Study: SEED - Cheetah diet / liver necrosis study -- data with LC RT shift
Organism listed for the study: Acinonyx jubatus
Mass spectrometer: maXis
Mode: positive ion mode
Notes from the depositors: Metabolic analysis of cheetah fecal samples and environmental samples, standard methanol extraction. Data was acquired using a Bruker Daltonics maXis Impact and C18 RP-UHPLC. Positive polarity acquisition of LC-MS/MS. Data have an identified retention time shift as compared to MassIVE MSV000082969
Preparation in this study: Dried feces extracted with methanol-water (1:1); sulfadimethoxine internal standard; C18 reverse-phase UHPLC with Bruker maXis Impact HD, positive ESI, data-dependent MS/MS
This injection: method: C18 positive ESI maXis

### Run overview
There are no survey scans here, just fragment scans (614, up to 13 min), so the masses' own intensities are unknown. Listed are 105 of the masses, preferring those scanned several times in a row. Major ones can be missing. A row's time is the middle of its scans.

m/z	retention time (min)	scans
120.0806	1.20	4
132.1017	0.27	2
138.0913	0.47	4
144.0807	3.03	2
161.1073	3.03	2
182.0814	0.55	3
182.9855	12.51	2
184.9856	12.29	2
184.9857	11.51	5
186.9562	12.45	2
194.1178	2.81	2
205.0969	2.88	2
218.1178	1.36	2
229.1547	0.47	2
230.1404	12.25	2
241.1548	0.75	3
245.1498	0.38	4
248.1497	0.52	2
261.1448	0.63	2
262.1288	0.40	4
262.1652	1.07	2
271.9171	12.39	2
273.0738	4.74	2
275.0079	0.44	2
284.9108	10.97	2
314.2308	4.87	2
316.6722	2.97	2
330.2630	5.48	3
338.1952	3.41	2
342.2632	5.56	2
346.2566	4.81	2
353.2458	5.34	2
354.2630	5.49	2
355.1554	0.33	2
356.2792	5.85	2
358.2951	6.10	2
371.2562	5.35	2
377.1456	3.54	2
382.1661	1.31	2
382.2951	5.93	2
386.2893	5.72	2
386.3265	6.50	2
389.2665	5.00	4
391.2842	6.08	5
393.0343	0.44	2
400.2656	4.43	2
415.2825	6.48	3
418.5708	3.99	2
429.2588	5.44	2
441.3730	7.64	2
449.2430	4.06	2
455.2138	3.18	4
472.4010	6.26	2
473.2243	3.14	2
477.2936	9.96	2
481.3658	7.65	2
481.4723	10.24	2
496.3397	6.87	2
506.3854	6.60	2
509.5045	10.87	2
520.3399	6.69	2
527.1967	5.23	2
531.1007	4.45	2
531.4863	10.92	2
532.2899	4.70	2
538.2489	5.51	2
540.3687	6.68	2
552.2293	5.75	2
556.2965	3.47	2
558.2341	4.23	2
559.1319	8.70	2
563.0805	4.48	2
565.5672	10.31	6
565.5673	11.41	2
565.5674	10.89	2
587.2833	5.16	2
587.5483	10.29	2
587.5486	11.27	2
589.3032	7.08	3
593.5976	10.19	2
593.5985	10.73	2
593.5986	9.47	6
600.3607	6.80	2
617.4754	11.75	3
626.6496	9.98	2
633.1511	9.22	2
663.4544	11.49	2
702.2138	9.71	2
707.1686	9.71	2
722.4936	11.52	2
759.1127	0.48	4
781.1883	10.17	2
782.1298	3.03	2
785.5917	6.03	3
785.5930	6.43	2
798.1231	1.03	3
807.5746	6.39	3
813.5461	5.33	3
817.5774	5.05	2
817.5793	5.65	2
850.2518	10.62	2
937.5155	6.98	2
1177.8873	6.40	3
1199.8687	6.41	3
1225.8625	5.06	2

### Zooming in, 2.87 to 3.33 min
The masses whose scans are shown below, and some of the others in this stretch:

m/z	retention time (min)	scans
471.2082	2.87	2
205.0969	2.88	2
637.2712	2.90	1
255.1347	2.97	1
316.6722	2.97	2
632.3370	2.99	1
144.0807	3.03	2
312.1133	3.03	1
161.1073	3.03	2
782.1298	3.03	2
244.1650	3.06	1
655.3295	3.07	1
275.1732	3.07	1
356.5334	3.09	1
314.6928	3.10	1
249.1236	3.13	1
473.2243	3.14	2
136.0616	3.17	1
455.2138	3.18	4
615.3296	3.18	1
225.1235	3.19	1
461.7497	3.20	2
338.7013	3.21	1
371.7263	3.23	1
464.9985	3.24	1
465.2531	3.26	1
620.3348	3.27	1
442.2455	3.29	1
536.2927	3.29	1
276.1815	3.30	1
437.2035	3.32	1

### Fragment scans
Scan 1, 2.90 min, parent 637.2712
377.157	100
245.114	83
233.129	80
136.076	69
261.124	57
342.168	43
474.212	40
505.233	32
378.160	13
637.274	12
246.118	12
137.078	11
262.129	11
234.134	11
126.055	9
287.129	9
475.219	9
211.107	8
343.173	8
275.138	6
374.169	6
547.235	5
Likely formula C29H40N4O12 ([M+H]+, ion C29H41N4O12+). Confidence 0.74. Class: Carboxylic acids and derivatives.
Peak assignments:
m/z 637.274 C29H41N4O12+ precursor
m/z 547.235 C26H35N4O9+ loss of C3H6O3
m/z 505.233 C24H33N4O8+ loss of C5H8O4
m/z 475.219 C23H31N4O7+ loss of C6H10O5
m/z 275.138 C15H19N2O3+
m/z 261.124 C14H17N2O3+
m/z 233.129 C13H17N2O2+
m/z 211.107 C10H15N2O3+
m/z 136.076 C8H10NO+
m/z 126.055 C6H8NO2+

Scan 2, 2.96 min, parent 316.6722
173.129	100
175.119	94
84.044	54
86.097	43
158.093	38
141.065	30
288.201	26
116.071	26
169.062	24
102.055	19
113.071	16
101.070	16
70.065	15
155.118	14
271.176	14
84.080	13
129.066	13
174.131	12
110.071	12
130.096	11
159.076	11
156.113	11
Fragments with one fitting formula: 116.071 C5H10NO2+, 102.055 C4H8NO2+, 101.070 C4H9N2O+, 86.097 C5H12N+, 84.080 C5H10N+, 70.065 C4H8N+. Formula: undetermined. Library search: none.

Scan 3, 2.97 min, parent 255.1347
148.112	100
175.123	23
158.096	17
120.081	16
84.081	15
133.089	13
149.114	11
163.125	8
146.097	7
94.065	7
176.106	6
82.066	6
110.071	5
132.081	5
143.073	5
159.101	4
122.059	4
Likely formula C12H18N2O4 ([M+H]+, ion C12H19N2O4+). Confidence 0.89.
Peak assignments:
m/z 176.106 C11H14NO+ loss of CH5NO3
m/z 175.123 C11H15N2+ loss of CH4O4
m/z 158.096 C11H12N+
m/z 148.112 C10H14N+ loss of C2H5NO4
m/z 146.097 C10H12N+ loss of C2H7NO4
m/z 132.081 C9H10N+ loss of C3H9NO4
m/z 122.059 C7H8NO+ loss of C5H11NO3
m/z 120.081 C8H10N+ loss of C4H9NO4
m/z 94.065 C6H8N+ loss of C6H11NO4
m/z 84.081 C5H10N+ loss of C7H9NO4
m/z 82.066 C5H8N+ loss of C7H11NO4

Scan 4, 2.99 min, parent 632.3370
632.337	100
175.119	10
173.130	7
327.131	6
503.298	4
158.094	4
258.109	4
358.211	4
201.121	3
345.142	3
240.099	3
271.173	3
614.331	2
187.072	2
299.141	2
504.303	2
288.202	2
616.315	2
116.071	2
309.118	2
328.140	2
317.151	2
Precursor loses H2O to 614.331, C5H7NO3 to 503.298. Fragments with one fitting formula: 116.071 C5H10NO2+. Formula: undetermined. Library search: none.

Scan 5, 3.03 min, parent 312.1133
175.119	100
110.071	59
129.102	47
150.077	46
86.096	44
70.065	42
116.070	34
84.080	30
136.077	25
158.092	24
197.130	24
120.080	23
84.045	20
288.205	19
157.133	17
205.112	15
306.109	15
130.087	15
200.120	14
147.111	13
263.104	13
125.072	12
Fragments with one fitting formula: 147.111 C6H15N2O2+, 116.070 C5H10NO2+, 86.096 C5H12N+, 84.080 C5H10N+, 84.045 C4H6NO+, 70.065 C4H8N+. Formula: undetermined. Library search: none.

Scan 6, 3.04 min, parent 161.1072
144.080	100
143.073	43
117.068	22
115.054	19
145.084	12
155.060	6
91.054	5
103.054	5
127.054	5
[M+H]+ of C10H12N2, probably Tryptamine, NCCc1c[nH]c2ccccc12. Confidence 0.83.
Ranked candidates for C10H12N2 [M+H]+:
Tryptamine, NCCc1c[nH]c2ccccc12 (83%)
other (17%)
Peak assignments:
m/z 144.080 C10H10N+ loss of NH3
m/z 117.068 C9H9+ loss of CH4N2
m/z 115.054 C9H7+ loss of CH6N2
m/z 103.054 C8H7+ loss of C2H6N2
m/z 91.054 C7H7+ loss of C3H6N2

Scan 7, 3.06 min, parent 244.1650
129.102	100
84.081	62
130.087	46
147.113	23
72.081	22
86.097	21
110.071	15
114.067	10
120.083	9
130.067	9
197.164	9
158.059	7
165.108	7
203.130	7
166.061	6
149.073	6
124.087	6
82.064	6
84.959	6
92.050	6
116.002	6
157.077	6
Likely formula C11H21N3O3 ([M+H]+, ion C11H22N3O3+). Confidence 0.80.
Ranked candidates for C11H21N3O3 [M+H]+:
prolyllysine, NCCCCC(NC(=O)C1CCCN1)C(=O)O (16%)
other (84%)
Peak assignments:
m/z 147.113 C6H15N2O2+ loss of C5H7NO
m/z 130.087 C6H12NO2+ loss of C5H10N2O
m/z 130.067 C9H8N+
m/z 129.102 C6H13N2O+ loss of C5H9NO2
m/z 124.087 C6H10N3+ loss of C5H12O3
m/z 114.067 C4H8N3O+ loss of C7H14O2
m/z 110.071 C5H8N3+ loss of C6H14O3
m/z 92.050 C6H6N+
m/z 86.097 C5H12N+ loss of C6H10N2O3
m/z 84.081 C5H10N+ loss of C6H12N2O3
m/z 82.064 C5H8N+ loss of C6H14N2O3
m/z 72.081 C4H10N+ loss of C7H12N2O3

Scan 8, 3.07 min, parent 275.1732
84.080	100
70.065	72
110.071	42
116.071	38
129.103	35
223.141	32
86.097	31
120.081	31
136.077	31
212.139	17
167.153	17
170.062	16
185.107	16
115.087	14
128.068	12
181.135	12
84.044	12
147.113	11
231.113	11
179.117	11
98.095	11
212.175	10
Fragments with one fitting formula: 116.071 C5H10NO2+, 115.087 C5H11N2O+, 98.095 C6H12N+, 86.097 C5H12N+, 84.080 C5H10N+, 70.065 C4H8N+. Candidate ion formulas, none certain: C16H23N2O2+, score 0.17. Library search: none.

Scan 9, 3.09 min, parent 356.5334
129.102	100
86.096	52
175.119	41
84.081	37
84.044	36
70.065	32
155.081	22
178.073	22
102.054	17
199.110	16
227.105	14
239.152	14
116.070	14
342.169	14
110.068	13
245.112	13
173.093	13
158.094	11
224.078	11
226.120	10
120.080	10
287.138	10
Fragments with one fitting formula: 116.070 C5H10NO2+, 102.054 C4H8NO2+, 86.096 C5H12N+, 84.081 C5H10N+, 70.065 C4H8N+. Formula: undetermined. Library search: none.

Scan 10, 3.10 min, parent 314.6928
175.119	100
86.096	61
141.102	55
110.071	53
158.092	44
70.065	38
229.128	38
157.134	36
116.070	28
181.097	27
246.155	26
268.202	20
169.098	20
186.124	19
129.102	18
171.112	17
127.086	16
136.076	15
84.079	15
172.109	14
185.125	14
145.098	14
Fragments with one fitting formula: 86.096 C5H12N+, 84.079 C5H10N+, 70.065 C4H8N+. Formula: undetermined. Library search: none.

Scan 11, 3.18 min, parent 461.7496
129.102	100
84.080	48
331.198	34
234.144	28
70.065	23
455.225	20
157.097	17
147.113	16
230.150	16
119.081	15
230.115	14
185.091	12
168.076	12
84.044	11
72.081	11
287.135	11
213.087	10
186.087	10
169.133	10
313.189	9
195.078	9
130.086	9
Fragments with one fitting formula: 84.080 C5H10N+, 72.081 C4H10N+, 70.065 C4H8N+. Formula: undetermined. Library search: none.

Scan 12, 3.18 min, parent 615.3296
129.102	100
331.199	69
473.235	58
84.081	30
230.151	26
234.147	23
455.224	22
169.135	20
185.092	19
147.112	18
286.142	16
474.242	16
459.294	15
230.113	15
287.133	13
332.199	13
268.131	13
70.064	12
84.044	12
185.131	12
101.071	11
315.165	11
Ion formula probably C27H47N6O10+. A better scan would help confirm this. Confidence 0.53.
Peak assignments:
m/z 230.113 C9H16N3O4+
m/z 185.131 C14H17+
m/z 185.092 C8H13N2O3+
m/z 169.135 C9H17N2O+
m/z 147.112 C6H15N2O2+
m/z 129.102 C6H13N2O+
m/z 101.071 C4H9N2O+
m/z 84.081 C5H10N+
m/z 84.044 C4H6NO+
m/z 70.064 C4H8N+

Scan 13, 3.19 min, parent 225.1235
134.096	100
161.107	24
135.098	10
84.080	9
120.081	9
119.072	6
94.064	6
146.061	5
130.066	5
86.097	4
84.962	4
Ion formula probably C11H17N2O3+. Confidence 0.63.
Peak assignments:
m/z 161.107 C10H13N2+ loss of CH2O2 + H2O
m/z 146.061 C9H8NO+
m/z 134.096 C9H12N+ loss of C2H5NO3
m/z 130.066 C9H8N+
m/z 120.081 C8H10N+ loss of C3H7NO3
m/z 94.064 C6H8N+ loss of C5H9NO3
m/z 86.097 C5H12N+ loss of C6H5NO3
m/z 84.080 C5H10N+ loss of C6H7NO3

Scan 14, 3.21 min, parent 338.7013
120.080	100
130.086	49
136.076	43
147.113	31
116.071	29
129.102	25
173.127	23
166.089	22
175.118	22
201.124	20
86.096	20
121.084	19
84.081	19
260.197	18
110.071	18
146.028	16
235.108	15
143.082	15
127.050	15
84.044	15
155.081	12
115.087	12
Fragments with one fitting formula: 116.071 C5H10NO2+, 115.087 C5H11N2O+, 86.096 C5H12N+, 84.081 C5H10N+. Formula: undetermined. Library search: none.

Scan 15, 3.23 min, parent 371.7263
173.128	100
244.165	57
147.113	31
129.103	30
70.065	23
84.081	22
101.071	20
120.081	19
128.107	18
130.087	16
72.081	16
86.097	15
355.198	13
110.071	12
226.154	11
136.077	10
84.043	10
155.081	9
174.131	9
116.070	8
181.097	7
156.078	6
Fragments with one fitting formula: 120.081 C8H10N+, 116.070 C5H10NO2+, 101.071 C4H9N2O+, 86.097 C5H12N+, 84.081 C5H10N+, 72.081 C4H10N+, 70.065 C4H8N+. Formula: undetermined. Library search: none.

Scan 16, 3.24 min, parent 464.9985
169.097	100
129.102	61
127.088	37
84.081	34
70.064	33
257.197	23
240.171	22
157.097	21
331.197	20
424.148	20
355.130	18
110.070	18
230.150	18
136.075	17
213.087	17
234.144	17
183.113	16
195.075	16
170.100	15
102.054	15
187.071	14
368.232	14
Fragments with one fitting formula: 102.054 C4H8NO2+, 84.081 C5H10N+, 70.064 C4H8N+. Formula: undetermined. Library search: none.

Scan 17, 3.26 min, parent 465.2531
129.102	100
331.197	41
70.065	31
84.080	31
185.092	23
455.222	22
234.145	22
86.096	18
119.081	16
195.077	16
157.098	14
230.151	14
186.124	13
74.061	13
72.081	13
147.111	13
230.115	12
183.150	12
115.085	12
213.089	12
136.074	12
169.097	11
Fragments with one fitting formula: 115.085 C5H11N2O+, 86.096 C5H12N+, 84.080 C5H10N+, 74.061 C3H8NO+, 72.081 C4H10N+, 70.065 C4H8N+. Formula: undetermined. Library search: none.

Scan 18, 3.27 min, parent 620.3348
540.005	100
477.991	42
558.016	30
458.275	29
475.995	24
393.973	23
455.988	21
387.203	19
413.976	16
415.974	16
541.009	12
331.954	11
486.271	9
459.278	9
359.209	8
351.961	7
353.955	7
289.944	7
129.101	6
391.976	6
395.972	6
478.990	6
Ion formula probably C27H47N7NaO8+. This ion alone may not settle the call. Much of the strong signal is not assigned to this ion.

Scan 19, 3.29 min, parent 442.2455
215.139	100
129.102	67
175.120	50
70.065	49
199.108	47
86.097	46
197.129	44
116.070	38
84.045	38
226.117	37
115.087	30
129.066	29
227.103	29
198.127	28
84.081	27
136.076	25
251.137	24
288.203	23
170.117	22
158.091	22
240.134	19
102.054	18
Fragments with one fitting formula: 116.070 C5H10NO2+, 115.087 C5H11N2O+, 102.054 C4H8NO2+, 86.097 C5H12N+, 84.081 C5H10N+, 84.045 C4H6NO+, 70.065 C4H8N+. Formula: undetermined. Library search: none.

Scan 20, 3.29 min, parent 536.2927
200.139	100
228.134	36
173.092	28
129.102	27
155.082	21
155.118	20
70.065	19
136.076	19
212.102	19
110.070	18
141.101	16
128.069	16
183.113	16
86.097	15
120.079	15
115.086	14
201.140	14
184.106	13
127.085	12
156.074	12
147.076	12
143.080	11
Fragments with one fitting formula: 115.086 C5H11N2O+, 86.097 C5H12N+, 70.065 C4H8N+. Formula: undetermined. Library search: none.

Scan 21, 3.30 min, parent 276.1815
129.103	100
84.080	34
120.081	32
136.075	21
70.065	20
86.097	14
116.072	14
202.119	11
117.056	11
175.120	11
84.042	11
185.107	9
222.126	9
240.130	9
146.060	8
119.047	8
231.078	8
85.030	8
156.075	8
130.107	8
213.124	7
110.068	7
Fragments with one fitting formula: 86.097 C5H12N+, 85.030 C4H5O2+, 84.080 C5H10N+, 70.065 C4H8N+. Formula: undetermined. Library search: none.

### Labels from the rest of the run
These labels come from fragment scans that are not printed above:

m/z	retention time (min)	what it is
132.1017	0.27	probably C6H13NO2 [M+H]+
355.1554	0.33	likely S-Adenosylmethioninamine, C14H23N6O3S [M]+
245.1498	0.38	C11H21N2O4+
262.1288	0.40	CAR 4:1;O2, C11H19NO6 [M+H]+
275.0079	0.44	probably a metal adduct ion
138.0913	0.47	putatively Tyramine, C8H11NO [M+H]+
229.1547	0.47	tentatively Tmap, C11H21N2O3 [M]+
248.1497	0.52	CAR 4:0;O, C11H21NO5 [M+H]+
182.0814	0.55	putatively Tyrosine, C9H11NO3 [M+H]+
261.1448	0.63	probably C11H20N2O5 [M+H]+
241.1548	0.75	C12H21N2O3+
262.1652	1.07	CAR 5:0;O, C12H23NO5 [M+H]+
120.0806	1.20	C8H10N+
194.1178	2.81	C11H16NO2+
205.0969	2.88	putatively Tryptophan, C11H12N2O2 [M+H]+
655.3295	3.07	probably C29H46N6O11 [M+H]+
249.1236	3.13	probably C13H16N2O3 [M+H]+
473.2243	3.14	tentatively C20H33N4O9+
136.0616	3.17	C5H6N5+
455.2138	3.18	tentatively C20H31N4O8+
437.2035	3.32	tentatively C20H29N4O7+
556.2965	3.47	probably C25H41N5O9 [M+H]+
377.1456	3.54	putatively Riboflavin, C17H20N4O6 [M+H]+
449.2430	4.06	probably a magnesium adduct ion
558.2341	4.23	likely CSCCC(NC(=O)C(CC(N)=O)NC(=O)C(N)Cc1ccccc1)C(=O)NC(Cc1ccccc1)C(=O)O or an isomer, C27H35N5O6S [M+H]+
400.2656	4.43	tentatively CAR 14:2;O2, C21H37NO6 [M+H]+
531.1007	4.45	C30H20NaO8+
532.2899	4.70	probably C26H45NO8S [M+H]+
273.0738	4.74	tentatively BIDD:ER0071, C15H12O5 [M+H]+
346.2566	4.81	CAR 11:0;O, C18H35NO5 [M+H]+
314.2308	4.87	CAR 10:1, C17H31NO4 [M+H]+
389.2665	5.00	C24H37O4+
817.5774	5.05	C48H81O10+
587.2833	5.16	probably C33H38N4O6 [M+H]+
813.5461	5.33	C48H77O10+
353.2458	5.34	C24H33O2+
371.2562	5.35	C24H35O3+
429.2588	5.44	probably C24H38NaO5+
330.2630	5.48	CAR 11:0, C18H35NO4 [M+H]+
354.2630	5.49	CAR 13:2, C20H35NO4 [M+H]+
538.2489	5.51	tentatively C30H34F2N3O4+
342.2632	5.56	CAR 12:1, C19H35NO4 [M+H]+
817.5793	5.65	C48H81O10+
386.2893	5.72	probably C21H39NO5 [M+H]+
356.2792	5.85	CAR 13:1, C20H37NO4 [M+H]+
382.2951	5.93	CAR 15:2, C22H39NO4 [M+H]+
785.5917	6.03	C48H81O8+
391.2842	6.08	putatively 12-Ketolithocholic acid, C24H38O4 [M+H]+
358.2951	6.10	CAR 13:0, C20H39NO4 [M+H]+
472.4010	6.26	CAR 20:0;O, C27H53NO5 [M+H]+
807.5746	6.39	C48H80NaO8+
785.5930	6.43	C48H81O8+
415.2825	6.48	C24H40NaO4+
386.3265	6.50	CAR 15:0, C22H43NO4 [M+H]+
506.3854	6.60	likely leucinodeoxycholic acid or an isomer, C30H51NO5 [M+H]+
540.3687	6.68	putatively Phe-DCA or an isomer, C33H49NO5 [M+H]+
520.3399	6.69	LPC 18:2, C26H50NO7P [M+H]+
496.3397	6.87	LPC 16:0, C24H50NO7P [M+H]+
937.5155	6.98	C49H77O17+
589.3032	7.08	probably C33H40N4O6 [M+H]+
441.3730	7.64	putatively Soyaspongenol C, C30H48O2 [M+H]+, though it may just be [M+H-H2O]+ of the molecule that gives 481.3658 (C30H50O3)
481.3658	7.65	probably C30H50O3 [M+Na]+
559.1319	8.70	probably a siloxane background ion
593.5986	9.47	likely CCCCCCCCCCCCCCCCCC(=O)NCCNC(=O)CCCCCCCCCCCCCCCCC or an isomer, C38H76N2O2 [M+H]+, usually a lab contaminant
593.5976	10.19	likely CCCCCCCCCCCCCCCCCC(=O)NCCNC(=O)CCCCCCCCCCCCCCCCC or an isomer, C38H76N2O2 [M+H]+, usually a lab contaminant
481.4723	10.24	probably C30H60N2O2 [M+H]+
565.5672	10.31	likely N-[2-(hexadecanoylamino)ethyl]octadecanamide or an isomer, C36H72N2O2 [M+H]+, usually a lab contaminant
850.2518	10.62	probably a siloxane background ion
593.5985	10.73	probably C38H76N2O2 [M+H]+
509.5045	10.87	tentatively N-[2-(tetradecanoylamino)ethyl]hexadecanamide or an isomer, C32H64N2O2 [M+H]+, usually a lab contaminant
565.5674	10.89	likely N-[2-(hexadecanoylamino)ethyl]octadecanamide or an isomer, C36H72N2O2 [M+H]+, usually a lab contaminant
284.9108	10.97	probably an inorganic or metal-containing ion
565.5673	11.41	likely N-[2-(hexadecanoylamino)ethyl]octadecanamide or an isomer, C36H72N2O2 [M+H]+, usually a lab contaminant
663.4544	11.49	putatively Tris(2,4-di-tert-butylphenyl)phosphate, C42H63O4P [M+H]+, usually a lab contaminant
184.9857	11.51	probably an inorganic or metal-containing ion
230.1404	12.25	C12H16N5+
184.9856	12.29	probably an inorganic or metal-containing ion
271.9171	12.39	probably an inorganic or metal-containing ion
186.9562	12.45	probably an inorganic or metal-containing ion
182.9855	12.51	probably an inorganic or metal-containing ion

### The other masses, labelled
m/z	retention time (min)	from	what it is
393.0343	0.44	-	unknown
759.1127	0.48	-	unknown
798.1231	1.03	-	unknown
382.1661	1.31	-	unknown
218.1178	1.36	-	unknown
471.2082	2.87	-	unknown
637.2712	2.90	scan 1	probably C29H40N4O12 [M+H]+
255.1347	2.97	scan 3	probably C12H18N2O4 [M+H]+
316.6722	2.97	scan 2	unknown
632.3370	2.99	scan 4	unknown
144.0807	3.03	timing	probably [M+H-NH3]+ of the molecule that gives 161.1073 (likely Tryptamine)
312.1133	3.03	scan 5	unknown
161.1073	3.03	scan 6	likely Tryptamine, C10H12N2 [M+H]+
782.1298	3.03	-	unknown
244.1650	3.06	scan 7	probably C11H21N3O3 [M+H]+
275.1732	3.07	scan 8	unknown
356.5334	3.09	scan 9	unknown
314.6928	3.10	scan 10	unknown
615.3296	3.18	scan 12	tentatively C27H47N6O10+
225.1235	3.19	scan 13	tentatively C11H17N2O3+
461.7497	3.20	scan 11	unknown
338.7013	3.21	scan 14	unknown
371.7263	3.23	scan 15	unknown
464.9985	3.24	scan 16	unknown
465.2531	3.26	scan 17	unknown
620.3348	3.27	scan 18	tentatively C27H47N7NaO8+ (the spectrum may be mixed)
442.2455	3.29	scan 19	unknown
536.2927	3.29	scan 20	unknown
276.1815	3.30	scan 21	unknown
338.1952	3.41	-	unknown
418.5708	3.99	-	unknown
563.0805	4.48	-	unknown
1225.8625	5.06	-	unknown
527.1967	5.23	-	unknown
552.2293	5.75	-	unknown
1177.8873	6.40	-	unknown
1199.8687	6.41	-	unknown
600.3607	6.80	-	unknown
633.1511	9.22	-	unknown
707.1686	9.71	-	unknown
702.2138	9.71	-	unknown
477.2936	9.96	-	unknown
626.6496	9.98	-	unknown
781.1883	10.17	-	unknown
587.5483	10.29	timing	probably [M+Na]+ of the molecule that gives 565.5672 (likely N-[2-(hexadecanoylamino)ethyl]octadecanamide or an isomer), usually a lab contaminant
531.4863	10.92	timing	probably [M+Na]+ of the molecule that gives 509.5045 (C32H64N2O2), usually a lab contaminant
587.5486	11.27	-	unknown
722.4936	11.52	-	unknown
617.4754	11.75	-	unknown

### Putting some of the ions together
- At 3.03 min, 2 masses probably come from one molecule, likely Tryptamine (C10H12N2): 161.1073 [M+H]+ and 144.0807 [M+H-NH3]+.
- At 10.31 min, 2 masses probably come from one molecule, likely N-[2-(hexadecanoylamino)ethyl]octadecanamide or an isomer (C36H72N2O2), usually a lab contaminant: 565.5672 [M+H]+ and 587.5483 [M+Na]+.
- At 10.87 min, 2 masses probably come from one molecule, tentatively N-[2-(tetradecanoylamino)ethyl]hexadecanamide or an isomer (C32H64N2O2), usually a lab contaminant: 509.5045 [M+H]+ and 531.4863 [M+Na]+.